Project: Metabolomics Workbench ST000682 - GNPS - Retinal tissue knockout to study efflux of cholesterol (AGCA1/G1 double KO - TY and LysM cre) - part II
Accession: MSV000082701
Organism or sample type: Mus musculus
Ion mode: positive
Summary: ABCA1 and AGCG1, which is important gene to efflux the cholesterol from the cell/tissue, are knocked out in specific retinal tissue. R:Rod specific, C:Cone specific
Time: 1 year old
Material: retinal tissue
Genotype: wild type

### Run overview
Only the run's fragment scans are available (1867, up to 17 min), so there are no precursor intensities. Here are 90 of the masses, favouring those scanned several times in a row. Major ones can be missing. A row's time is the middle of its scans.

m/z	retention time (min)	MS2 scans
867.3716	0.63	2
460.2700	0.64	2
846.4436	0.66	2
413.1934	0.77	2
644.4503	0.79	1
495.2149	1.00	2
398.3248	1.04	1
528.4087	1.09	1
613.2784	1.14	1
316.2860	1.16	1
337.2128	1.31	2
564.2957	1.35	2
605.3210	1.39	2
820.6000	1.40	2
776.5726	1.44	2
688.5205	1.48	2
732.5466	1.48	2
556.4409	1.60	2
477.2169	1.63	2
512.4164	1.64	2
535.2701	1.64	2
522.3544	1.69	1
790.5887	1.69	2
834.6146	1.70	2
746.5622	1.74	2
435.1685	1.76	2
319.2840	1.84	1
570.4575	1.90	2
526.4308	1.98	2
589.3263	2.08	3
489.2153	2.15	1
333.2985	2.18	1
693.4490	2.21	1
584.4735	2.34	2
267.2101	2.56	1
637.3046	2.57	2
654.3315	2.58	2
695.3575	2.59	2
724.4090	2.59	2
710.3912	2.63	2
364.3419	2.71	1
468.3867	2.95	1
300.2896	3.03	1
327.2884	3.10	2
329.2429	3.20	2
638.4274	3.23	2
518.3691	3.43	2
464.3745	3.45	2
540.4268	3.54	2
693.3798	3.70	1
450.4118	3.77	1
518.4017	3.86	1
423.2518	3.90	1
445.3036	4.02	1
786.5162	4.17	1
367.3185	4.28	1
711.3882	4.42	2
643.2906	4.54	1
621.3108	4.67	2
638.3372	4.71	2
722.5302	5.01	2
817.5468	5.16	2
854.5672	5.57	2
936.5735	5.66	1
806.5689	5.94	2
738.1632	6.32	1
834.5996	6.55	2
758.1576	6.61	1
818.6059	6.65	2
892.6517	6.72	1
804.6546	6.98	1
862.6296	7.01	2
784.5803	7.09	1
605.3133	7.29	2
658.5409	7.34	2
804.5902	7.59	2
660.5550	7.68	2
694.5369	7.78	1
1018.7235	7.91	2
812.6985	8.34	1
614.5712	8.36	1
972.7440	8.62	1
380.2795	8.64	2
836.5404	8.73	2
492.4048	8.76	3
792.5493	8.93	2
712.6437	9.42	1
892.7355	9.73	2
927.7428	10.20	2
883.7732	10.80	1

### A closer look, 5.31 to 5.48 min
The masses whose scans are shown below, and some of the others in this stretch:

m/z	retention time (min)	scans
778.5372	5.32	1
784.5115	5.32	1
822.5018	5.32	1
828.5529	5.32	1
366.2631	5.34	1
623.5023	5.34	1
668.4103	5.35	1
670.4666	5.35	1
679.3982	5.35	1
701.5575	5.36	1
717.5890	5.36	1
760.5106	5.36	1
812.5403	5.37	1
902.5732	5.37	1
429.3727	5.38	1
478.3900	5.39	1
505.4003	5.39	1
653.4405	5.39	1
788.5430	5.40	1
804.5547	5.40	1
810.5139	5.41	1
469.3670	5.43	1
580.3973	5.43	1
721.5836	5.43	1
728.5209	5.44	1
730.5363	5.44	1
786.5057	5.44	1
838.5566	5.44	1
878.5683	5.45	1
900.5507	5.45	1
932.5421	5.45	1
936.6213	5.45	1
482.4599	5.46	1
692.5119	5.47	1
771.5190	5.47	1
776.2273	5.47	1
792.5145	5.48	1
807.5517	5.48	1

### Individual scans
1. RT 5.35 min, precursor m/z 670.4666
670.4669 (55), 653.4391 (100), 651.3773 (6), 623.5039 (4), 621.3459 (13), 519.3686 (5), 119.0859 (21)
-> Likely formula C40H60O7 ([M+NH4]+, ion C40H64NO7+).
Fragment ions: 670.4669 C40H64NO7+ precursor; 653.4391 C40H61O7+ (loss of NH3); 519.3686 C31H51O6+; 119.0859 C9H11+

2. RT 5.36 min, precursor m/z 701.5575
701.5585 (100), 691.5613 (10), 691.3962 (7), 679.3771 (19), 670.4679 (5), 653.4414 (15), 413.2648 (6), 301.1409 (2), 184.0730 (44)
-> Level 3: SM 34:2;O2 | C39H77N2O6P | [M+H]+.
Fragment ions: 701.5585 C39H78N2O6P+ precursor; 184.0730 C5H15NO4P+

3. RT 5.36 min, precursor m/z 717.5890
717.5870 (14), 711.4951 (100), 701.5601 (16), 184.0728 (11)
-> Best ion formula, uncertain: C40H82N2O6P+. Some main peaks are unassigned, so the spectrum may be mixed.

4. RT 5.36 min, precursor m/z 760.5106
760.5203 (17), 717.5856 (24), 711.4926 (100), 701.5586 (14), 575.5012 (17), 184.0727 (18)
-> The ion is C40H75NO10P+.

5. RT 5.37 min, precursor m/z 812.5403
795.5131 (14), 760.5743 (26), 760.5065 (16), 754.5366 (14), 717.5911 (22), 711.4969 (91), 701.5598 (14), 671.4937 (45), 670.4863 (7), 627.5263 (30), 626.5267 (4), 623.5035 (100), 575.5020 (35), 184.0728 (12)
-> Best ion formula, uncertain: C44H79NO10P+. Likely class: Glycerophospholipids.
Fragment ions: 795.5131 C44H76O10P+ (loss of NH3); 760.5065 C44H73O8P+•; 754.5366 C42H77NO8P+ (loss of C2H2O2); 717.5911 C44H79NO6+•; 711.4969 C40H72O8P+; 626.5267 C37H73NO4P+; 575.5020 C37H67O4+; 184.0728 C5H15NO4P+

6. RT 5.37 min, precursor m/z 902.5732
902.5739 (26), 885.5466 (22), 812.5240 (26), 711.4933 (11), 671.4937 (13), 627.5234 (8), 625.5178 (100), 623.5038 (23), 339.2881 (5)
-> Best ion formula, uncertain: C47H85NO13P+. Likely class: Glycerophospholipids. A better scan would help confirm this.
Fragment ions: 902.5739 C47H85NO13P+ precursor; 885.5466 C47H82O13P+ (loss of NH3); 812.5240 C47H75NO8P+; 339.2881 C21H39O3+

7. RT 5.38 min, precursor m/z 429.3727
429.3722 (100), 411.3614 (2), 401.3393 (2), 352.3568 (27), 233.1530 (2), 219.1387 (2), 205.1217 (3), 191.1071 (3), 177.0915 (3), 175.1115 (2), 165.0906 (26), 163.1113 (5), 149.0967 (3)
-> Best ion formula, uncertain: C29H49O2+.
Fragment ions: 429.3722 C29H49O2+ precursor; 411.3614 C29H47O+ (loss of H2O); 233.1530 C15H21O2+; 219.1387 C14H19O2+; 205.1217 C13H17O2+; 191.1071 C12H15O2+; 177.0915 C11H13O2+; 175.1115 C12H15O+; 165.0906 C10H13O2+; 163.1113 C11H15O+; 149.0967 C10H13O+

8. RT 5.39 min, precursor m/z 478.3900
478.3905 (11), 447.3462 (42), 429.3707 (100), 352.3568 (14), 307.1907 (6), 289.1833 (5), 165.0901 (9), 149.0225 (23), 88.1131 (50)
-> Best ion formula, uncertain: C29H52NO4+.
Fragment ions: 478.3905 C29H52NO4+ precursor; 447.3462 C28H47O4+ (loss of CH5N); 352.3568 C23H46NO+; 307.1907 C18H27O4+; 149.0225 C8H5O3+

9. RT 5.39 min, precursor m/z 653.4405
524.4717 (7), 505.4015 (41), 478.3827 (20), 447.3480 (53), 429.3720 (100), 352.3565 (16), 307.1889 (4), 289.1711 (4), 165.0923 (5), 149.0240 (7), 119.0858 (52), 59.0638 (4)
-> Appears at about the same time as scan 1, and together they fit one molecule, C40H60O7, as [M+NH4]+ there and [M+H]+ here. So this ion is probably C40H61O7+.
Fragment ions: 505.4015 C35H53O2+; 478.3827 C33H50O2+•; 447.3480 C28H47O4+; 429.3720 C29H49O2+; 307.1889 C18H27O4+; 149.0240 C8H5O3+; 119.0858 C9H11+

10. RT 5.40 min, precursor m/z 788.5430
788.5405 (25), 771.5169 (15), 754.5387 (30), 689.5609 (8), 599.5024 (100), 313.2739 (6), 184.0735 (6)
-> The ion is C42H79NO10P+. Likely class: Glycerophospholipids.
Fragment ions: 788.5405 C42H79NO10P+ precursor; 771.5169 C42H76O10P+ (loss of NH3); 599.5024 C39H67O4+; 313.2739 C19H37O3+; 184.0735 C5H15NO4P+

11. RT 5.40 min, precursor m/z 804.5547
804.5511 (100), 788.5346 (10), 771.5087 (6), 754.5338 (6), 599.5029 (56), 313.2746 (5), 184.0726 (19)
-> Likely formula C46H78NO8P ([M+H]+, ion C46H79NO8P+).
Fragment ions: 804.5511 C46H79NO8P+ precursor; 788.5346 C46H77O8P+•; 599.5029 C39H67O4+; 313.2746 C19H37O3+; 184.0726 C5H15NO4P+

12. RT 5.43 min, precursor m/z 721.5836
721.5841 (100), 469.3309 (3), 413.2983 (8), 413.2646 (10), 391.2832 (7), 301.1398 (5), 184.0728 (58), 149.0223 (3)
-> Likely formula C39H81N2O7P ([M+H]+, ion C39H82N2O7P+).
Fragment ions: 721.5841 C39H82N2O7P+ precursor; 469.3309 C23H50O7P+; 413.2646 C19H42O7P+; 184.0728 C5H15NO4P+

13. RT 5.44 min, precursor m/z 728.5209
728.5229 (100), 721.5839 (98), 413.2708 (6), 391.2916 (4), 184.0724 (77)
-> [M+H]+ of PC 32:3, C40H74NO8P (rule-based lipid annotation).
Fragment ions: 728.5229 C40H75NO8P+ precursor; 184.0724 C5H15NO4P+

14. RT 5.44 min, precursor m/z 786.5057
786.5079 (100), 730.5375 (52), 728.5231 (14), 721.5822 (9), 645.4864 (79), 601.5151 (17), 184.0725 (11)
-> The ion is best explained as C45H73NO8P+.
Fragment ions: 786.5079 C45H73NO8P+ precursor; 184.0725 C5H15NO4P+

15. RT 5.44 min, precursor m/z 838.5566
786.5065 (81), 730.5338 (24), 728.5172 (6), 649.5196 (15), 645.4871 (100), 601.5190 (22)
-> Best ion formula, uncertain: C46H81NO10P+.
Fragment ions: 786.5065 C45H73NO8P+; 730.5338 C44H75O6P+•; 601.5190 C39H69O4+

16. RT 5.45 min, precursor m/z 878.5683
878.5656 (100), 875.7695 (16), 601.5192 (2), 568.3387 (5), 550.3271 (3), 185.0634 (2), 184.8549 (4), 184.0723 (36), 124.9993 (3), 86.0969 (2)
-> Fragments are those of a phosphatidylcholine. Mass fits PC 44:12, C52H80NO8P, as [M+H]+.
Fragment ions: 878.5656 C52H81NO8P+ precursor; 601.5192 C39H69O4+; 568.3387 C30H51NO7P+; 550.3271 C30H49NO6P+; 124.9993 C2H6O4P+; 86.0969 C5H12N+

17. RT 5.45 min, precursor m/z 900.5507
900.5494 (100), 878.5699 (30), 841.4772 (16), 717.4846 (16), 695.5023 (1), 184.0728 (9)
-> Appears at about the same time as scan 16, and together they fit one molecule, C52H80NO8P, as [M+H]+ there and [M+Na]+ here. That would make the ion C52H80NNaO8P+.
Fragment ions: 900.5494 C52H80NNaO8P+ precursor; 841.4772 C49H71NaO8P+ (loss of C3H9N)

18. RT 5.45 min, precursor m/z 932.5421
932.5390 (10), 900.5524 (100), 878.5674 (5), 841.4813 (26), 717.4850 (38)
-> Best ion formula, uncertain: C52H80NNaO10P+. Another ion of the same compound would help confirm this.

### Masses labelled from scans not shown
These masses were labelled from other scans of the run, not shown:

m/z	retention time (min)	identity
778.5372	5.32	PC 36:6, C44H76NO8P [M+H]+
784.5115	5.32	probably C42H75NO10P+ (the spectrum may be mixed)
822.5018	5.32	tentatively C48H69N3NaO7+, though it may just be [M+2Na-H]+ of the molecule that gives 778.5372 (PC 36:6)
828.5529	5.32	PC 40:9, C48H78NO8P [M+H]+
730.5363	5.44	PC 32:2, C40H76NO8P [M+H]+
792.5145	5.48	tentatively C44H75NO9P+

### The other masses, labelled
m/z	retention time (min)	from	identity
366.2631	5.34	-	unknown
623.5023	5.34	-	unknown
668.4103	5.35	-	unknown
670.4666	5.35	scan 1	probably C40H60O7 [M+NH4]+
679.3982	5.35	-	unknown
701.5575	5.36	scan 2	SM 34:2;O2, C39H77N2O6P [M+H]+
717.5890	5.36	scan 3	tentatively C40H82N2O6P+ (the spectrum may be mixed)
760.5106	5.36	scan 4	probably C40H75NO10P+
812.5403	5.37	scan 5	tentatively C44H79NO10P+
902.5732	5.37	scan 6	tentatively C47H85NO13P+
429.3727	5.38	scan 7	tentatively C29H49O2+
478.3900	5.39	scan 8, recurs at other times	tentatively C29H52NO4+ (perhaps background, or a peak's tail)
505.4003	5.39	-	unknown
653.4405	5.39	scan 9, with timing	probably [M+H]+ of the molecule that gives 670.4666 (C40H60O7)
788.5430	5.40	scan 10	C42H79NO10P+
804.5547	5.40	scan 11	probably C46H78NO8P [M+H]+
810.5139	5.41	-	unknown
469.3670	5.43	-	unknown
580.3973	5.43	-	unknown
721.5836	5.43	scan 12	probably C39H81N2O7P [M+H]+
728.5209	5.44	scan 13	PC 32:3, C40H74NO8P [M+H]+
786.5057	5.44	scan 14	C45H73NO8P+
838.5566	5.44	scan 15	tentatively C46H81NO10P+
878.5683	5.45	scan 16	PC 44:12, C52H80NO8P [M+H]+
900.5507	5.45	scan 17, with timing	probably [M+Na]+ of the molecule that gives 878.5683 (PC 44:12)
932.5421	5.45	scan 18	tentatively C52H80NNaO10P+
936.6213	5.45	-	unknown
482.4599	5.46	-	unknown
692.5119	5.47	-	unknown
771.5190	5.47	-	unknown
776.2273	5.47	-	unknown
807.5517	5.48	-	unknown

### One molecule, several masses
- At 5.35 min, 2 masses probably come from one molecule, C40H60O7: 670.4666 [M+NH4]+ and 653.4405 [M+H]+.
- At 5.45 min, 2 masses probably come from one molecule, PC 44:12 (C52H80NO8P): 878.5683 [M+H]+ and 900.5507 [M+Na]+.